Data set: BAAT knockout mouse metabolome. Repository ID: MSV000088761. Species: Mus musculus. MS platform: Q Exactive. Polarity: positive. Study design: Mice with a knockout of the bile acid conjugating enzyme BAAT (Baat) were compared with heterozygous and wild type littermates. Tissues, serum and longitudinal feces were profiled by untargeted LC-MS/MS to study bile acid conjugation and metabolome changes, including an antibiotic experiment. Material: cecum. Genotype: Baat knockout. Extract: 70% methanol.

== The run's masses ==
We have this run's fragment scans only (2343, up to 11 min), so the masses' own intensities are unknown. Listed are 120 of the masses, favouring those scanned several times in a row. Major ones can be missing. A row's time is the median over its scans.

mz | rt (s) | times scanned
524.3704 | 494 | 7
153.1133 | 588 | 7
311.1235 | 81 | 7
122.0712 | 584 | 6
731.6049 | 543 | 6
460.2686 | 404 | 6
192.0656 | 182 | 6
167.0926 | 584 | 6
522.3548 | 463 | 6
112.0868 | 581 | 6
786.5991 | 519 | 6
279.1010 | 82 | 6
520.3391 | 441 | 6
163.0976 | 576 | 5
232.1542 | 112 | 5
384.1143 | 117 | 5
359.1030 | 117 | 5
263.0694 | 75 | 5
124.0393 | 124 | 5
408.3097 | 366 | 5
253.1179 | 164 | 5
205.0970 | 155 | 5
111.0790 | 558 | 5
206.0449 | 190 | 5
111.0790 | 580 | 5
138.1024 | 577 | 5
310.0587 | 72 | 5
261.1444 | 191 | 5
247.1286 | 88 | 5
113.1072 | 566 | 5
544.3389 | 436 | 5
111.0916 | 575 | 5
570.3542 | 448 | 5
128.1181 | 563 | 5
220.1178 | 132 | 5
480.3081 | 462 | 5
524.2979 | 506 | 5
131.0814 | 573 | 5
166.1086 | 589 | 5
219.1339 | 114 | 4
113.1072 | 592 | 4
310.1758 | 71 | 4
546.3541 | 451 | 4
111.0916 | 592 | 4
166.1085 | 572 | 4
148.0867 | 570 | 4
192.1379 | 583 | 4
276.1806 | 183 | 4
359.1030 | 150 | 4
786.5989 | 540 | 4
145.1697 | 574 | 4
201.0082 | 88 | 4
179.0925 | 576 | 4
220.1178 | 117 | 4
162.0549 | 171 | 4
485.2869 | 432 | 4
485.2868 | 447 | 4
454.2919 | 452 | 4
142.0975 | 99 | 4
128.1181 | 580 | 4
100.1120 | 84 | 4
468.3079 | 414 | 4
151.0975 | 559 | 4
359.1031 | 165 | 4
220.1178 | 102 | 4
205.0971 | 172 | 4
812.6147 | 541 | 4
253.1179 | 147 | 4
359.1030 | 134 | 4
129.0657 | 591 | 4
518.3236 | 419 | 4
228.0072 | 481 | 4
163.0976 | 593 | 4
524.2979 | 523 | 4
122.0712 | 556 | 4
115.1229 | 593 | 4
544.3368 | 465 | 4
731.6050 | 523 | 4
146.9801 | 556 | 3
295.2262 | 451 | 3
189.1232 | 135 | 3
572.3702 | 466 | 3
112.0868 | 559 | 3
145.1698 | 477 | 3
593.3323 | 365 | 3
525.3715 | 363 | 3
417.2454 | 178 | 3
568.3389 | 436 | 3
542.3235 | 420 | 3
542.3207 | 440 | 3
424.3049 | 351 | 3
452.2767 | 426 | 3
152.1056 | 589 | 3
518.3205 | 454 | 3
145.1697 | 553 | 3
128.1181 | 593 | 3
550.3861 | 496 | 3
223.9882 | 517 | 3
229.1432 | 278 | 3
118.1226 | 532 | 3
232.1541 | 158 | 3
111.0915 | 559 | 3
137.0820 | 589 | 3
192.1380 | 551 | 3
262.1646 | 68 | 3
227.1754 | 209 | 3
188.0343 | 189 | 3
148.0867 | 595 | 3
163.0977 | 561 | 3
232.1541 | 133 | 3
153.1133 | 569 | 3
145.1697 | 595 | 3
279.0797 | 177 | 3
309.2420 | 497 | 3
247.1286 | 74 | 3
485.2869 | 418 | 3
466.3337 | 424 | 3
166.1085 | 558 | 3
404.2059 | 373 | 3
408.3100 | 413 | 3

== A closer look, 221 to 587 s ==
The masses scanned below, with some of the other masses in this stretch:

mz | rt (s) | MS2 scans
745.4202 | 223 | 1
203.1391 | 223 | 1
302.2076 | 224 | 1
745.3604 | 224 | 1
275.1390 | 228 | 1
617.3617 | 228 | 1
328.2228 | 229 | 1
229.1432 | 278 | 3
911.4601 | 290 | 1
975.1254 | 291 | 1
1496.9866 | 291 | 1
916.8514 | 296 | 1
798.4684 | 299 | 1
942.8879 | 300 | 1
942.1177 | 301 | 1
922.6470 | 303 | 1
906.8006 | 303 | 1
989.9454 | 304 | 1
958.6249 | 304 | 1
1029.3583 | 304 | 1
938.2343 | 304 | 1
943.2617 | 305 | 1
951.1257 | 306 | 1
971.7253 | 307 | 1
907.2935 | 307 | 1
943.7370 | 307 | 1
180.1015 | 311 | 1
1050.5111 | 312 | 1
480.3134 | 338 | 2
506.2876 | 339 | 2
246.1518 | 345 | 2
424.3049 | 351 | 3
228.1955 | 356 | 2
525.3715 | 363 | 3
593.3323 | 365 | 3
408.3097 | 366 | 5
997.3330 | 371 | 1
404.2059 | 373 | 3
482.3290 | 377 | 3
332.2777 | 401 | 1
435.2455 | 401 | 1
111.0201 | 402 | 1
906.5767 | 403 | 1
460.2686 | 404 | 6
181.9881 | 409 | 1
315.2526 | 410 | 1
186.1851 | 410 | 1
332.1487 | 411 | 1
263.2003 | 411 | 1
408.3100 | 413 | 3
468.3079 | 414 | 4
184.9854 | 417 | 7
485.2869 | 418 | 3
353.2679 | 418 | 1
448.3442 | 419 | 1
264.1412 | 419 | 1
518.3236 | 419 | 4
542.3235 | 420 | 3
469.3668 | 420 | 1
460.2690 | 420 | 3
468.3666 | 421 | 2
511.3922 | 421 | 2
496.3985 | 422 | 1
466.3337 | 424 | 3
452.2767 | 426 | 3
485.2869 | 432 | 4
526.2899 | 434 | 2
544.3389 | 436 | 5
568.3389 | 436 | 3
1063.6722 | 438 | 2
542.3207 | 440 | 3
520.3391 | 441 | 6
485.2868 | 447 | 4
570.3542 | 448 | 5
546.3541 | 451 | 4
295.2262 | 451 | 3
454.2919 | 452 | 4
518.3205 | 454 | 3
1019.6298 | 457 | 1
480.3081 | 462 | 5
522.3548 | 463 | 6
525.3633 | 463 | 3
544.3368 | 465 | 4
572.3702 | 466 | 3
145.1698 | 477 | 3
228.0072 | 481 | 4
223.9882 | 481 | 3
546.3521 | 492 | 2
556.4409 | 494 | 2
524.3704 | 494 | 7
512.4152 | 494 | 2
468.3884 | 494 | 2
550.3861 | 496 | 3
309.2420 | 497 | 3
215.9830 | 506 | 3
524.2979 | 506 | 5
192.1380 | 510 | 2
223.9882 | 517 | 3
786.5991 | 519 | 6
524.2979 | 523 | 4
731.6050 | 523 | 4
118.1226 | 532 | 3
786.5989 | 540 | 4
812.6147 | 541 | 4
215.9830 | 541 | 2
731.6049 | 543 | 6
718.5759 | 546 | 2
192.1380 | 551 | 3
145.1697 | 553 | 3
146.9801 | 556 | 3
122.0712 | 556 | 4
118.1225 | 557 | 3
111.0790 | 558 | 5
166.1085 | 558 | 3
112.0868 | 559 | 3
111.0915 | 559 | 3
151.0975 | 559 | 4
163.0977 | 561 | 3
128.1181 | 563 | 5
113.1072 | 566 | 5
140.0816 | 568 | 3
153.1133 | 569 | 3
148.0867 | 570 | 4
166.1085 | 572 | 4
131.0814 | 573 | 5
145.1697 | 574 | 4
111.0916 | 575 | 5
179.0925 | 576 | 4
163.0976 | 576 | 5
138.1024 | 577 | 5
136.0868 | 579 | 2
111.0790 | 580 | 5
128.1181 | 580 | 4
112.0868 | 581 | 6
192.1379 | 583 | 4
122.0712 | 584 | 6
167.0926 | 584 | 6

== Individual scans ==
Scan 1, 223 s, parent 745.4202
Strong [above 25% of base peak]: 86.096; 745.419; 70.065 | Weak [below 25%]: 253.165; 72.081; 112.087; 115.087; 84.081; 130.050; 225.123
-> Tentative composition C31H57N10O11+.
Peak assignments: 70.065 = C4H8N+; 72.081 = C4H10N+; 84.081 = C5H10N+; 86.096 = C5H12N+; 112.087 = C5H10N3+; 115.087 = C5H11N2O+; 130.050 = C5H8NO3+; 225.123 = C11H17N2O3+; 745.419 = C31H57N10O11+ precursor

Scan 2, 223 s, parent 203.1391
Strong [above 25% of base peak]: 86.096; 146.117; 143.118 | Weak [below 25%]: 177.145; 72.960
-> Tentatively methyl (2S)-2-[(2-aminoacetyl)amino]-4-methylpentanoate, COC(=O)C(CC(C)C)NC(=O)CN or a related isomer (C9H18N2O3, [M+H]+).
Peak assignments: 86.096 = C5H12N+; 143.118 = C7H15N2O+ (C2H4O2 lost); 146.117 = C7H16NO2+ (C2H3NO lost)

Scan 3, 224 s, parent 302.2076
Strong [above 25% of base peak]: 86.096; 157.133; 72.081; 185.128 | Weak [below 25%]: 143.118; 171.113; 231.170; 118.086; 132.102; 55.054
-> Tentatively Ala-Ile-Val, CCC(C)C(NC(=O)C(C)N)C(=O)NC(C(=O)O)C(C)C or a related isomer (C14H27N3O4, [M+H]+).
Peak assignments: 72.081 = C4H10N+; 86.096 = C5H12N+; 118.086 = C5H12NO2+; 143.118 = C7H15N2O+; 157.133 = C8H17N2O+; 171.113 = C8H15N2O2+; 185.128 = C9H17N2O2+; 231.170 = C11H23N2O3+ (C3H5NO lost)

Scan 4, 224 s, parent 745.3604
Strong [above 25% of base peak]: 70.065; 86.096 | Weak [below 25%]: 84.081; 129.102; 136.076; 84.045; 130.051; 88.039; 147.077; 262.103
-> Small ions: 147.077 C5H11N2O3+, 136.076 C8H10NO+, 129.102 C6H13N2O+, 88.039 C3H6NO2+, 86.096 C5H12N+, 84.081 C5H10N+, 84.045 C4H6NO+, 70.065 C4H8N+. Often a marker: 136.076 (tyrosine immonium), 86.096 (leucine or isoleucine immonium), 84.081 (lysine or pipecolate immonium); isomers are possible.

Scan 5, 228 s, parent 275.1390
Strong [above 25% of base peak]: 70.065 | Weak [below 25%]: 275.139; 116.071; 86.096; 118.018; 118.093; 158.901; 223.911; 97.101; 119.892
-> Tentative composition C15H19N2O3+.
Peak assignments: 70.065 = C4H8N+; 86.096 = C5H12N+; 97.101 = C7H13+; 116.071 = C5H10NO2+; 275.139 = C15H19N2O3+ precursor
Structure candidates for C15H18N2O3 [M+H]+, most likely first: O=C(O)C1Cc2ccccc2CN1C(=O)C1CCCN1, p=0.09; O=C(NC1(C(=O)O)Cc2ccccc2C1)C1CCCN1 (in silico), p=0.04; something else, p=0.87

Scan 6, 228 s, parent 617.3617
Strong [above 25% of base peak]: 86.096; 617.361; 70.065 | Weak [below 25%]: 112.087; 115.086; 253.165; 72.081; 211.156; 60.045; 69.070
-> Likely formula C26H48N8O9 ([M+H]+, ion C26H49N8O9+).
Peak assignments: 60.045 = C2H6NO+; 69.070 = C5H9+; 70.065 = C4H8N+; 72.081 = C4H10N+; 86.096 = C5H12N+; 112.087 = C5H10N3+; 115.086 = C5H11N2O+; 211.156 = C10H19N4O+; 617.361 = C26H49N8O9+ precursor

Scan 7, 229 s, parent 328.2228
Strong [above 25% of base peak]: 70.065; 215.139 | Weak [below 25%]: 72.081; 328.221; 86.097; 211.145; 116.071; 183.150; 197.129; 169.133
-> Likely formula C16H29N3O4 ([M+H]+, ion C16H30N3O4+).
Peak assignments: 70.065 = C4H8N+; 72.081 = C4H10N+; 86.097 = C5H12N+; 116.071 = C5H10NO2+; 169.133 = C9H17N2O+; 183.150 = C10H19N2O+; 197.129 = C10H17N2O2+; 215.139 = C10H19N2O3+; 328.221 = C16H30N3O4+ precursor
Structure candidates for C16H29N3O4 [M+H]+, most likely first: Ile-Pro-Val, CCC(C)C(N)C(=O)N1CCCC1C(=O)NC(C(=O)O)C(C)C, p=0.28; Leu-Pro-Val, CC(C)CC(N)C(=O)N1CCCC1C(=O)NC(C(=O)O)C(C)C, p=0.10; CCC(C)C(NC(=O)C1CCCN1C(=O)C(N)C(C)C)C(=O)O, p=0.03; something else, p=0.59

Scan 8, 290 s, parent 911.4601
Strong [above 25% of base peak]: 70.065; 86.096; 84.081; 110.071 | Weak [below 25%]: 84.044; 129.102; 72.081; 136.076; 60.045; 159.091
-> Small ions: 159.091 C10H11N2+, 136.076 C8H10NO+, 129.102 C6H13N2O+, 110.071 C5H8N3+, 86.096 C5H12N+, 84.081 C5H10N+, 84.044 C4H6NO+, 72.081 C4H10N+, 70.065 C4H8N+, 60.045 C2H6NO+. Often a marker: 136.076 (tyrosine immonium), 110.071 (histidine immonium), 86.096 (leucine or isoleucine immonium); isomers are possible.

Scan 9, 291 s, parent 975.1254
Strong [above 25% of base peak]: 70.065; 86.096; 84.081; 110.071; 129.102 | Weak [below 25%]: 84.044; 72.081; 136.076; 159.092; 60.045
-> Small ions: 159.092 C10H11N2+, 136.076 C8H10NO+, 129.102 C6H13N2O+, 110.071 C5H8N3+, 86.096 C5H12N+, 84.081 C5H10N+, 84.044 C4H6NO+, 72.081 C4H10N+, 70.065 C4H8N+, 60.045 C2H6NO+. Often a marker: 110.071 (histidine immonium), 86.096 (leucine or isoleucine immonium), 84.081 (lysine or pipecolate immonium); isomers are possible.

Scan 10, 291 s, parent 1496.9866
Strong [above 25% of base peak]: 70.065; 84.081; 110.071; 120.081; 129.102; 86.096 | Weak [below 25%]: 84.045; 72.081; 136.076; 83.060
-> Small ions: 136.076 C8H10NO+, 129.102 C6H13N2O+, 120.081 C8H10N+, 110.071 C5H8N3+, 86.096 C5H12N+, 84.081 C5H10N+, 84.045 C4H6NO+, 83.060 C4H7N2+, 72.081 C4H10N+, 70.065 C4H8N+. Often a marker: 136.076 (tyrosine immonium), 120.081 (phenylalanine immonium), 110.071 (histidine immonium); isomers are possible.

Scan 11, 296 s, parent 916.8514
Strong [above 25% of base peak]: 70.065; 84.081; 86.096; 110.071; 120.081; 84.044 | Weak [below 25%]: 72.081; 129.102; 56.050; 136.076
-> Small ions: 136.076 C8H10NO+, 129.102 C6H13N2O+, 120.081 C8H10N+, 110.071 C5H8N3+, 86.096 C5H12N+, 84.081 C5H10N+, 84.044 C4H6NO+, 72.081 C4H10N+, 70.065 C4H8N+, 56.050 C3H6N+. Often a marker: 120.081 (phenylalanine immonium), 110.071 (histidine immonium), 86.096 (leucine or isoleucine immonium); isomers are possible.

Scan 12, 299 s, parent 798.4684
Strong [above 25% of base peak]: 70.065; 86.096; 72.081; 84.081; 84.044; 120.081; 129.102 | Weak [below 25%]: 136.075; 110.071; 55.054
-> Small ions: 136.075 C8H10NO+, 129.102 C6H13N2O+, 120.081 C8H10N+, 110.071 C5H8N3+, 86.096 C5H12N+, 84.081 C5H10N+, 84.044 C4H6NO+, 72.081 C4H10N+, 70.065 C4H8N+, 55.054 C4H7+. Often a marker: 136.075 (tyrosine immonium), 120.081 (phenylalanine immonium), 110.071 (histidine immonium); isomers are possible.

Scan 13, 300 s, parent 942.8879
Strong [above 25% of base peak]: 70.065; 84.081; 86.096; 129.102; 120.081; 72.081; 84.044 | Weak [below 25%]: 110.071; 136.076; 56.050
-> Small ions: 136.076 C8H10NO+, 129.102 C6H13N2O+, 120.081 C8H10N+, 110.071 C5H8N3+, 86.096 C5H12N+, 84.081 C5H10N+, 84.044 C4H6NO+, 72.081 C4H10N+, 70.065 C4H8N+, 56.050 C3H6N+. Often a marker: 136.076 (tyrosine immonium), 120.081 (phenylalanine immonium), 110.071 (histidine immonium); isomers are possible.

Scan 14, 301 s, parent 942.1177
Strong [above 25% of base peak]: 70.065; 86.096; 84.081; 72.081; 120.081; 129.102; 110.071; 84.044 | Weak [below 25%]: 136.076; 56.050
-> Small ions: 136.076 C8H10NO+, 129.102 C6H13N2O+, 120.081 C8H10N+, 110.071 C5H8N3+, 86.096 C5H12N+, 84.081 C5H10N+, 84.044 C4H6NO+, 72.081 C4H10N+, 70.065 C4H8N+, 56.050 C3H6N+. Often a marker: 136.076 (tyrosine immonium), 120.081 (phenylalanine immonium), 110.071 (histidine immonium); isomers are possible.

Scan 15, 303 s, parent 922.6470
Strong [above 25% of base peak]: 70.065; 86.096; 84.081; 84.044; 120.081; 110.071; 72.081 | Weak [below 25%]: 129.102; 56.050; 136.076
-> Small ions: 136.076 C8H10NO+, 129.102 C6H13N2O+, 120.081 C8H10N+, 110.071 C5H8N3+, 86.096 C5H12N+, 84.081 C5H10N+, 84.044 C4H6NO+, 72.081 C4H10N+, 70.065 C4H8N+, 56.050 C3H6N+. Often a marker: 136.076 (tyrosine immonium), 120.081 (phenylalanine immonium), 110.071 (histidine immonium); isomers are possible.

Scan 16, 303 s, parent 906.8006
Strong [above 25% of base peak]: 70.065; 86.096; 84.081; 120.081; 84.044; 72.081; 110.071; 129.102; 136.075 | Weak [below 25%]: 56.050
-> Small ions: 136.075 C8H10NO+, 129.102 C6H13N2O+, 120.081 C8H10N+, 110.071 C5H8N3+, 86.096 C5H12N+, 84.081 C5H10N+, 84.044 C4H6NO+, 72.081 C4H10N+, 70.065 C4H8N+, 56.050 C3H6N+. Often a marker: 136.075 (tyrosine immonium), 120.081 (phenylalanine immonium), 110.071 (histidine immonium); isomers are possible.

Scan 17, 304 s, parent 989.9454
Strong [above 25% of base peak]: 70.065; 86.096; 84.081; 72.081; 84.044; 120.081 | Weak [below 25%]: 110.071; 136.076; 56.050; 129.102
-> Small ions: 136.076 C8H10NO+, 129.102 C6H13N2O+, 120.081 C8H10N+, 110.071 C5H8N3+, 86.096 C5H12N+, 84.081 C5H10N+, 84.044 C4H6NO+, 72.081 C4H10N+, 70.065 C4H8N+, 56.050 C3H6N+. Often a marker: 136.076 (tyrosine immonium), 120.081 (phenylalanine immonium), 110.071 (histidine immonium); isomers are possible.

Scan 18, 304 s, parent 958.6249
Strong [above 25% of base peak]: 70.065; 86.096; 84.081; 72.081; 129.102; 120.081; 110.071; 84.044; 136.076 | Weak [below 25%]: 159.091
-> Small ions: 159.091 C10H11N2+, 136.076 C8H10NO+, 129.102 C6H13N2O+, 120.081 C8H10N+, 110.071 C5H8N3+, 86.096 C5H12N+, 84.081 C5H10N+, 84.044 C4H6NO+, 72.081 C4H10N+, 70.065 C4H8N+. Often a marker: 159.091 (tryptophan immonium), 136.076 (tyrosine immonium), 120.081 (phenylalanine immonium); isomers are possible.

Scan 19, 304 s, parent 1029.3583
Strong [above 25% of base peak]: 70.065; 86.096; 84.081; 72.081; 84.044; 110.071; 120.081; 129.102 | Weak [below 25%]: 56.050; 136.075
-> Small ions: 136.075 C8H10NO+, 129.102 C6H13N2O+, 120.081 C8H10N+, 110.071 C5H8N3+, 86.096 C5H12N+, 84.081 C5H10N+, 84.044 C4H6NO+, 72.081 C4H10N+, 70.065 C4H8N+, 56.050 C3H6N+. Often a marker: 136.075 (tyrosine immonium), 120.081 (phenylalanine immonium), 110.071 (histidine immonium); isomers are possible.

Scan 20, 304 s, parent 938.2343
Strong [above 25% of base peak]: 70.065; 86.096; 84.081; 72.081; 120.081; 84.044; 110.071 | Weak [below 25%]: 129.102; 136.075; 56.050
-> Small ions: 136.075 C8H10NO+, 129.102 C6H13N2O+, 120.081 C8H10N+, 110.071 C5H8N3+, 86.096 C5H12N+, 84.081 C5H10N+, 84.044 C4H6NO+, 72.081 C4H10N+, 70.065 C4H8N+, 56.050 C3H6N+. Often a marker: 136.075 (tyrosine immonium), 120.081 (phenylalanine immonium), 110.071 (histidine immonium); isomers are possible.

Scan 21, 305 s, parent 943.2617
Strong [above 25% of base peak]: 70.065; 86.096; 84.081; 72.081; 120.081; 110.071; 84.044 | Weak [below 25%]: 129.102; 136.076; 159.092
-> Small ions: 159.092 C10H11N2+, 136.076 C8H10NO+, 129.102 C6H13N2O+, 120.081 C8H10N+, 110.071 C5H8N3+, 86.096 C5H12N+, 84.081 C5H10N+, 84.044 C4H6NO+, 72.081 C4H10N+, 70.065 C4H8N+. Often a marker: 159.092 (tryptophan immonium), 136.076 (tyrosine immonium), 120.081 (phenylalanine immonium); isomers are possible.

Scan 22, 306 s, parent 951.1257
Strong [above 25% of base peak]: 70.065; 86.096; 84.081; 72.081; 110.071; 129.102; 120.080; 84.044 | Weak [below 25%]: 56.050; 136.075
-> Small ions: 136.075 C8H10NO+, 129.102 C6H13N2O+, 120.080 C8H10N+, 110.071 C5H8N3+, 86.096 C5H12N+, 84.081 C5H10N+, 84.044 C4H6NO+, 72.081 C4H10N+, 70.065 C4H8N+, 56.050 C3H6N+. Often a marker: 120.080 (phenylalanine immonium), 110.071 (histidine immonium), 86.096 (leucine or isoleucine immonium); isomers are possible.

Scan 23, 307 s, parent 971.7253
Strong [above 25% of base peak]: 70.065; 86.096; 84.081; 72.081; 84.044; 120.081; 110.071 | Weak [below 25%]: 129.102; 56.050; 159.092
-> Small ions: 159.092 C10H11N2+, 129.102 C6H13N2O+, 120.081 C8H10N+, 110.071 C5H8N3+, 86.096 C5H12N+, 84.081 C5H10N+, 84.044 C4H6NO+, 72.081 C4H10N+, 70.065 C4H8N+, 56.050 C3H6N+. Often a marker: 120.081 (phenylalanine immonium), 110.071 (histidine immonium), 86.096 (leucine or isoleucine immonium); isomers are possible.

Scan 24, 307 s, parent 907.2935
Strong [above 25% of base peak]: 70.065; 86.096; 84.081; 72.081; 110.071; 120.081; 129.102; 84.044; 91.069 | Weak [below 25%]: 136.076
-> Small ions: 136.076 C8H10NO+, 129.102 C6H13N2O+, 120.081 C8H10N+, 110.071 C5H8N3+, 86.096 C5H12N+, 84.081 C5H10N+, 84.044 C4H6NO+, 72.081 C4H10N+, 70.065 C4H8N+. Often a marker: 136.076 (tyrosine immonium), 120.081 (phenylalanine immonium), 110.071 (histidine immonium); isomers are possible.

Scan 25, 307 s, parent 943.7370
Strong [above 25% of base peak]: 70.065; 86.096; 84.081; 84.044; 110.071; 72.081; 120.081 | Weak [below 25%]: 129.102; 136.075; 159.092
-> Small ions: 159.092 C10H11N2+, 136.075 C8H10NO+, 129.102 C6H13N2O+, 120.081 C8H10N+, 110.071 C5H8N3+, 86.096 C5H12N+, 84.081 C5H10N+, 84.044 C4H6NO+, 72.081 C4H10N+, 70.065 C4H8N+. Often a marker: 159.092 (tryptophan immonium), 136.075 (tyrosine immonium), 120.081 (phenylalanine immonium); isomers are possible.

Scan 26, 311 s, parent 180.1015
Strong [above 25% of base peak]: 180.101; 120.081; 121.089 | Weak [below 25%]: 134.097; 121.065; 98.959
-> Likely formula C10H13NO2 ([M+H]+, ion C10H14NO2+).
Peak assignments: 120.081 = C8H10N+ (C2H4O2 lost); 121.065 = C8H9O+ (C2H5NO lost); 121.089 = C8H11N+•; 134.097 = C9H12N+ (CH2O2 lost); 180.101 = C10H14NO2+ precursor

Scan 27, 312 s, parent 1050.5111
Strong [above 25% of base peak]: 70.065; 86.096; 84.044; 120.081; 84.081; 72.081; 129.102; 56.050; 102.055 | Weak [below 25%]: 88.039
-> Small ions: 129.102 C6H13N2O+, 120.081 C8H10N+, 102.055 C4H8NO2+, 88.039 C3H6NO2+, 86.096 C5H12N+, 84.081 C5H10N+, 84.044 C4H6NO+, 72.081 C4H10N+, 70.065 C4H8N+, 56.050 C3H6N+. Often a marker: 120.081 (phenylalanine immonium), 86.096 (leucine or isoleucine immonium), 84.081 (lysine or pipecolate immonium); isomers are possible.

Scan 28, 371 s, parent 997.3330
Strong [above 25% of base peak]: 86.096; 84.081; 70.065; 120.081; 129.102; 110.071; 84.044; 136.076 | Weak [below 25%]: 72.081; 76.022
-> Small ions: 136.076 C8H10NO+, 129.102 C6H13N2O+, 120.081 C8H10N+, 110.071 C5H8N3+, 86.096 C5H12N+, 84.081 C5H10N+, 84.044 C4H6NO+, 72.081 C4H10N+, 70.065 C4H8N+. Often a marker: 136.076 (tyrosine immonium), 120.081 (phenylalanine immonium), 110.071 (histidine immonium); isomers are possible.

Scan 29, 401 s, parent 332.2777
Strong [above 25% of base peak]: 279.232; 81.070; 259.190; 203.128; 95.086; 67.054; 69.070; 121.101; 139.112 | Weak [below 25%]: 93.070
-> Likely formula C18H34O4 ([M+NH4]+, ion C18H38NO4+).
Peak assignments: 67.054 = C5H7+; 69.070 = C5H9+; 81.070 = C6H9+; 93.070 = C7H9+; 95.086 = C7H11+; 121.101 = C9H13+; 139.112 = C9H15O+; 203.128 = C10H19O4+; 259.190 = C14H27O4+ (C4H11N lost); 279.232 = C18H31O2+ (2 H2O + NH3 lost)

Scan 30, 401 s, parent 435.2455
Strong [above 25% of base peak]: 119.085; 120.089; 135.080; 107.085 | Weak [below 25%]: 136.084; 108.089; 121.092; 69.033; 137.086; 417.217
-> Small ions: 135.080 C9H11O+, 119.085 C9H11+, 107.085 C8H11+, 69.033 C4H5O+.

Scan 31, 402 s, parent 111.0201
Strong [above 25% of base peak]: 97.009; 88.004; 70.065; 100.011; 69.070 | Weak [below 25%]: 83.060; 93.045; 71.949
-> Not annotated.

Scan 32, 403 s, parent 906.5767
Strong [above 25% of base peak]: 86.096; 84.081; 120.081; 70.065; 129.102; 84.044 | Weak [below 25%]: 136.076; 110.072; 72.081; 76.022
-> Likely formula C23H40O8 ([2M+NH4]+, ion C46H84NO16+). Another ion of the same compound would help confirm this.
Peak assignments: 70.065 = C4H8N+; 72.081 = C4H10N+; 84.044 = C4H6NO+; 84.081 = C5H10N+; 86.096 = C5H12N+; 120.081 = C8H10N+; 136.076 = C8H10NO+

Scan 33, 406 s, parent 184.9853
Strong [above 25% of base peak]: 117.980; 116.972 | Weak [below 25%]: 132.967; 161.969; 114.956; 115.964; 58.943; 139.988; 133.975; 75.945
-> Likely inorganic or metal-containing ion.

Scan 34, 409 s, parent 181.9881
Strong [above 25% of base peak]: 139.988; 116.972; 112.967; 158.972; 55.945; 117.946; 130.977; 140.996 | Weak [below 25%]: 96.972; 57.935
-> Likely inorganic or metal-containing ion.

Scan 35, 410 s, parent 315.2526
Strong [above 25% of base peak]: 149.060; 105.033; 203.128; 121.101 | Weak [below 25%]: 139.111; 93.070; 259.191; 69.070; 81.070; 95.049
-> [M+H]+ of C18H34O4, probably Dibutyl sebacate, CCCCOC(=O)CCCCCCCCC(=O)OCCCC.
Peak assignments: 69.070 = C5H9+; 81.070 = C6H9+; 93.070 = C7H9+; 95.049 = C6H7O+; 105.033 = C7H5O+; 121.101 = C9H13+; 139.111 = C9H15O+; 203.128 = C10H19O4+; 259.191 = C14H27O4+ (piece *OC(=O)CCCCCCCCC(=O)OCCCC)
Structure candidates for C18H34O4 [M+H]+, most likely first: Dibutyl sebacate, CCCCOC(=O)CCCCCCCCC(=O)OCCCC, p=0.85; 1-O-butyl 10-O-(2-methylpropyl) decanedioate, CCCCOC(=O)CCCCCCCCC(=O)OCC(C)C, p=0.04; something else, p=0.11

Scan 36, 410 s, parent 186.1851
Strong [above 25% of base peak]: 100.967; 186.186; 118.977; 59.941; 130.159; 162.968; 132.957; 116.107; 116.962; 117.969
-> Likely formula C11H23NO ([M+H]+, ion C11H24NO+). Some main peaks are unassigned, so the spectrum may be mixed.

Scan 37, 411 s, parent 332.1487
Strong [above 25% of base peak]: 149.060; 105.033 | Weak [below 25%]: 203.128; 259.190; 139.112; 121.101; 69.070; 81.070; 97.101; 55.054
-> [M+NH4]+ of C18H18O5, probably Diethylene glycol dibenzoate, O=C(OCCOCCOC(=O)c1ccccc1)c1ccccc1.
Peak assignments: 69.070 = C5H9+; 81.070 = C6H9+; 97.101 = C7H13+; 105.033 = C7H5O+ benzoyl; 121.101 = C9H13+; 139.112 = C9H15O+; 149.060 = C9H9O2+ (piece *CCOC(=O)c1ccccc1)
Structure candidates for C18H18O5 [M+NH4]+, most likely first: Diethylene glycol dibenzoate, O=C(OCCOCCOC(=O)c1ccccc1)c1ccccc1, p=0.86; 1-(1-benzoyloxyethoxy)ethyl benzoate, CC(OC(=O)c1ccccc1)OC(C)OC(=O)c1ccccc1, p=0.04; something else, p=0.10

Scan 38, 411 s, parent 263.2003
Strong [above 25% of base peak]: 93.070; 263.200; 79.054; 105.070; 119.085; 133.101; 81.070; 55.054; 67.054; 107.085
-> Tentatively the lipid FA 17:3;O (C17H28O3, [M+H-H2O]+).
Peak assignments: 55.054 = C4H7+; 67.054 = C5H7+; 79.054 = C6H7+; 81.070 = C6H9+; 93.070 = C7H9+; 105.070 = C8H9+; 107.085 = C8H11+; 119.085 = C9H11+; 133.101 = C10H13+; 263.200 = C17H27O2+ precursor

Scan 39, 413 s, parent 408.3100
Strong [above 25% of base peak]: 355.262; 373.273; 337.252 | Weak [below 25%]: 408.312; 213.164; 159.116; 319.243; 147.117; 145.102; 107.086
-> Tentatively 7alpha-hydroxy-3-oxo-5beta-cholan-24-oate, CC(CCC(=O)O)C1CCC2C3C(O)CC4CC(=O)CCC4(C)C3CCC12C or a related isomer (C24H38O4, [M+NH4]+).
Peak assignments: 107.086 = C8H11+; 145.102 = C11H13+; 147.117 = C11H15+; 159.116 = C12H15+; 213.164 = C16H21+; 337.252 = C24H33O+; 355.262 = C24H35O2+ (2 H2O + NH3 lost); 373.273 = C24H37O3+ (H2O + NH3 lost); 408.312 = C24H42NO4+ precursor

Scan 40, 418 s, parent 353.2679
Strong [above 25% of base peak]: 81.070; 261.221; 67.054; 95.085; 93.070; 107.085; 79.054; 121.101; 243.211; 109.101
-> Tentatively the lipid MG 18:3 (C21H36O4, [M+H]+).
Peak assignments: 67.054 = C5H7+; 79.054 = C6H7+; 81.070 = C6H9+; 93.070 = C7H9+; 95.085 = C7H11+; 107.085 = C8H11+; 109.101 = C8H13+; 121.101 = C9H13+; 243.211 = C18H27+; 261.221 = C18H29O+ (C3H8O3 lost)

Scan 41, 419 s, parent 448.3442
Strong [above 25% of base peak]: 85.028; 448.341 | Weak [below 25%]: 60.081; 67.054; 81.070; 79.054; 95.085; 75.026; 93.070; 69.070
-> Small ions: 95.085 C7H11+, 93.070 C7H9+, 85.028 C4H5O2+, 81.070 C6H9+, 79.054 C6H7+, 69.070 C5H9+, 67.054 C5H7+, 60.081 C3H10N+. Often a marker: 85.028 (the acylcarnitine marker); isomers are possible. Tentative formulas, best first: C24H50NO4S+ 0.40.

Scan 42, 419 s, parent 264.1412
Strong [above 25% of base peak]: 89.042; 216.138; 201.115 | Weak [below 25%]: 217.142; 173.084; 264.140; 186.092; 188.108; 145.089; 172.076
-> Tentative composition C15H22NOS+.
Peak assignments: 89.042 = C4H9S+; 172.076 = C11H10NO+; 186.092 = C12H12NO+; 188.108 = C12H14NO+ (C3H8S lost); 201.115 = C13H15NO+•; 216.138 = C14H18NO+ (CH4S lost); 264.140 = C15H22NOS+ precursor

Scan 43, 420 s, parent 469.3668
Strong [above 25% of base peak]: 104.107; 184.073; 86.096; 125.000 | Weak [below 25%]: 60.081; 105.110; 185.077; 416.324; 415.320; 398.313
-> Small ions: 104.107 C5H14NO+, 86.096 C5H12N+, 60.081 C3H10N+. Often a marker: 104.107 (choline); isomers are possible.

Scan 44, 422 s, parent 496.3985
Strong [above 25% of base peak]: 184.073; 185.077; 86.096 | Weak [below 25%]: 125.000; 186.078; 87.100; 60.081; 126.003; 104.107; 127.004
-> Small ions: 86.096 C5H12N+, 60.081 C3H10N+.

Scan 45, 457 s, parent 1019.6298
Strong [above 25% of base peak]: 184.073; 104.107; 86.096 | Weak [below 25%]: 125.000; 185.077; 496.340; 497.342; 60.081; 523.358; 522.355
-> Small ions: 104.107 C5H14NO+, 86.096 C5H12N+, 60.081 C3H10N+. Often a marker: 104.107 (choline); isomers are possible.

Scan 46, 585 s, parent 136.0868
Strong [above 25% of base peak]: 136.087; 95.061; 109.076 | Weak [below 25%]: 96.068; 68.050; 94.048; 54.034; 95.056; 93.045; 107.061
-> Composition C7H10N3+; not identified further. A better scan would help confirm this.
Peak assignments: 54.034 = C3H4N+ (C4H6N2 lost); 68.050 = C4H6N+ (C3H4N2 lost); 93.045 = C5H5N2+ (C2H5N lost); 95.061 = C5H7N2+ (C2H3N lost); 107.061 = C6H7N2+ (CH3N lost); 109.076 = C6H9N2+ (HCN lost); 136.087 = C7H10N3+ precursor

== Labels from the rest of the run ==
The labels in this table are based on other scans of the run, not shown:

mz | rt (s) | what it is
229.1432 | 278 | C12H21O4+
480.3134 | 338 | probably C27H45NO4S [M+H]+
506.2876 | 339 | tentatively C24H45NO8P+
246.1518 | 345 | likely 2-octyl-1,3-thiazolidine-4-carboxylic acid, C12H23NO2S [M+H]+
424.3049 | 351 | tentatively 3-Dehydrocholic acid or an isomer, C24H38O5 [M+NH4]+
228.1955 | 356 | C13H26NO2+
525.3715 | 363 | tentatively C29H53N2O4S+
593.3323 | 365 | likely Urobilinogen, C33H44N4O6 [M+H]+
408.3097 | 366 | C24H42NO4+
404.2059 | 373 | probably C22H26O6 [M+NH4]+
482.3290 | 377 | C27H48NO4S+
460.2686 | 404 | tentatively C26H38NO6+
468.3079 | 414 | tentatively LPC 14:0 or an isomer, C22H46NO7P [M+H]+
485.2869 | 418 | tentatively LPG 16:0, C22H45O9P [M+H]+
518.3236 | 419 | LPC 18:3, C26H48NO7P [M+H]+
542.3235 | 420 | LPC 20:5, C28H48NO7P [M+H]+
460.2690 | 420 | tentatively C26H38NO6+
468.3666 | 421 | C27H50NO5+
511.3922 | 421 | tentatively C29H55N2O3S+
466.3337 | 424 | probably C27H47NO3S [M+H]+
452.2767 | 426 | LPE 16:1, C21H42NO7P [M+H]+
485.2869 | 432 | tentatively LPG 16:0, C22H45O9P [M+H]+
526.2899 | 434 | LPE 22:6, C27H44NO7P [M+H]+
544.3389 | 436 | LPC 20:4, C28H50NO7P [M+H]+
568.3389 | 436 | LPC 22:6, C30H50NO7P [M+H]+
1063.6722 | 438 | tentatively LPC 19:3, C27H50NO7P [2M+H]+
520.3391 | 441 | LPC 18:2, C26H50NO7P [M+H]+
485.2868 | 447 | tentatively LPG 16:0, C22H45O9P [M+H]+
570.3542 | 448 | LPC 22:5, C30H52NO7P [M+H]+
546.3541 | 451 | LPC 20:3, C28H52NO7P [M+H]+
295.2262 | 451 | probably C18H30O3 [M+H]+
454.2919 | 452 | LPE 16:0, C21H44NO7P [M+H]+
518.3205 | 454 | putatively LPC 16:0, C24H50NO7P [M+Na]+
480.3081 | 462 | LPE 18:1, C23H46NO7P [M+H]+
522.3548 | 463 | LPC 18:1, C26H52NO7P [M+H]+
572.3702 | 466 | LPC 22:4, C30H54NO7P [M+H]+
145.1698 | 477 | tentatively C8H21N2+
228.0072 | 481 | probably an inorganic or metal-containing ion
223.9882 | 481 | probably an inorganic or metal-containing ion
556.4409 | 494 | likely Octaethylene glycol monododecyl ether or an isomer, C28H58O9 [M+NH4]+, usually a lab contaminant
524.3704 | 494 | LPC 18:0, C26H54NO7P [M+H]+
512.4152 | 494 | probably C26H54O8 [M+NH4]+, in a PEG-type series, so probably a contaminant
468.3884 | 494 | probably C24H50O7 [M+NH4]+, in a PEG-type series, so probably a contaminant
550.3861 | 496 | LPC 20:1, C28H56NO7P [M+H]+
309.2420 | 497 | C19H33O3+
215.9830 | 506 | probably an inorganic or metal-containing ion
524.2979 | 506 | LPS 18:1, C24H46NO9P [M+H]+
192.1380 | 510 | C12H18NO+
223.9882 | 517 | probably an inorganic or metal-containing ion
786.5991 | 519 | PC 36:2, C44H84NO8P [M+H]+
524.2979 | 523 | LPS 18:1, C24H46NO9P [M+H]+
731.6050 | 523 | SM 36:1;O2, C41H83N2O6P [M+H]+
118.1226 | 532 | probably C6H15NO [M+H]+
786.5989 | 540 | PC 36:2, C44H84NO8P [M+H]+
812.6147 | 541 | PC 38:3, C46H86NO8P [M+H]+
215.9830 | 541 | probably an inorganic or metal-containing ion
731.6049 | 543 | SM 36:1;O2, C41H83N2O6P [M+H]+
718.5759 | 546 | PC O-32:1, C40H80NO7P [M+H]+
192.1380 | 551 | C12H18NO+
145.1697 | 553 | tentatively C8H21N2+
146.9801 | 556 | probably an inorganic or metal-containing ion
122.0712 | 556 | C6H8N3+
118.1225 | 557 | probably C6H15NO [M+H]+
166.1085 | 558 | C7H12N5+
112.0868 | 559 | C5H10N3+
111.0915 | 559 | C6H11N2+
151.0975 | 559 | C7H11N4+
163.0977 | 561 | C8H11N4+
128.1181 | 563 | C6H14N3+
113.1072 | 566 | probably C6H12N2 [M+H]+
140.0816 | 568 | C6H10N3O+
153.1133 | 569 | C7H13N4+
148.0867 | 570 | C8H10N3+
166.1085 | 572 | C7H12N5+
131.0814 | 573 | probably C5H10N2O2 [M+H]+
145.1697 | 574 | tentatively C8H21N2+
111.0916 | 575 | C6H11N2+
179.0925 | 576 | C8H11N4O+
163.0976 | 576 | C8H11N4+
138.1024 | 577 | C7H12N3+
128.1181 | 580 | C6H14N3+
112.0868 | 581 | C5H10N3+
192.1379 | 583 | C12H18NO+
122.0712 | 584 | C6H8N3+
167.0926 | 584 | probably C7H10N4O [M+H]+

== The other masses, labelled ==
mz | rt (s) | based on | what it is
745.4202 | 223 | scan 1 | tentatively C31H57N10O11+
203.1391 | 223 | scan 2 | tentatively methyl (2S)-2-[(2-aminoacetyl)amino]-4-methylpentanoate or an isomer, C9H18N2O3 [M+H]+
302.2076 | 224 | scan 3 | tentatively Ala-Ile-Val or an isomer, C14H27N3O4 [M+H]+
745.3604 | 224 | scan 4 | no label
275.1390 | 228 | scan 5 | tentatively C15H19N2O3+
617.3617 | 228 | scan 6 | probably C26H48N8O9 [M+H]+
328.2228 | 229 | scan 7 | probably C16H29N3O4 [M+H]+
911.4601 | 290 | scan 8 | no label
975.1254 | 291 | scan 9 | no label
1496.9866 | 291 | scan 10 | no label
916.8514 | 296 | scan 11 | no label
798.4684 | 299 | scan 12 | no label
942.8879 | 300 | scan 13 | no label
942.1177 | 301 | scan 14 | no label
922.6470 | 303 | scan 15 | no label
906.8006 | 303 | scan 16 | no label
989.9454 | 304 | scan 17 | no label
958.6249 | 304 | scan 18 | no label
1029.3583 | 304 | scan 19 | no label
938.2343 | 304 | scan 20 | no label
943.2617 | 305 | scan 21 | no label
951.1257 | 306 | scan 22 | no label
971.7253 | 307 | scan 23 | no label
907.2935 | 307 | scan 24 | no label
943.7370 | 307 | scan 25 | no label
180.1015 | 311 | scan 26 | probably C10H13NO2 [M+H]+
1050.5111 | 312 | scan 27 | no label
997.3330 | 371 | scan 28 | no label
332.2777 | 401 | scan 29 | probably C18H34O4 [M+NH4]+
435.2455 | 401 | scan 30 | no label
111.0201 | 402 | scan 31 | no label
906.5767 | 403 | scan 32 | probably C23H40O8 [2M+NH4]+
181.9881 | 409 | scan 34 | probably an inorganic or metal-containing ion
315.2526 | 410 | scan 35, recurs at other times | likely Dibutyl sebacate, C18H34O4 [M+H]+, usually a lab contaminant (perhaps background, or a peak's tail)
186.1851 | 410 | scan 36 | probably C11H23NO [M+H]+ (the spectrum may be mixed)
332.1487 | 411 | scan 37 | likely Diethylene glycol dibenzoate, C18H18O5 [M+NH4]+, usually a lab contaminant
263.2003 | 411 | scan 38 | tentatively FA 17:3;O, C17H28O3 [M+H-H2O]+
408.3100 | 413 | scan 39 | tentatively 7alpha-hydroxy-3-oxo-5beta-cholan-24-oate or an isomer, C24H38O4 [M+NH4]+
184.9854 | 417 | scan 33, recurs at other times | probably an inorganic or metal-containing ion (perhaps background, or a peak's tail)
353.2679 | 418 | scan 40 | tentatively MG 18:3, C21H36O4 [M+H]+
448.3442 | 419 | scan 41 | no label
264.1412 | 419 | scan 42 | tentatively C15H22NOS+
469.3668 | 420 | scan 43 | no label
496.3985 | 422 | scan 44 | no label
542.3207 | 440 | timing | probably [M+Na]+ of the molecule that gives 520.3391 (LPC 18:2)
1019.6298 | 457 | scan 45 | no label
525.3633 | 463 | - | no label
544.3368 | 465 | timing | probably [M+Na]+ of the molecule that gives 522.3548 (LPC 18:1)
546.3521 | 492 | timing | probably [M+Na]+ of the molecule that gives 524.3704 (LPC 18:0)
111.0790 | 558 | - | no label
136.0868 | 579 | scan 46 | probably C7H10N3+
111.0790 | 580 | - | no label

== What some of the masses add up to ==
- At 441 s, 2 masses probably come from one molecule, LPC 18:2 (C26H50NO7P): 520.3391 [M+H]+ and 542.3207 [M+Na]+.
- At 463 s, 2 masses probably come from one molecule, LPC 18:1 (C26H52NO7P): 522.3548 [M+H]+ and 544.3368 [M+Na]+.
- At 494 s, 2 masses probably come from one molecule, LPC 18:0 (C26H54NO7P): 524.3704 [M+H]+ and 546.3521 [M+Na]+.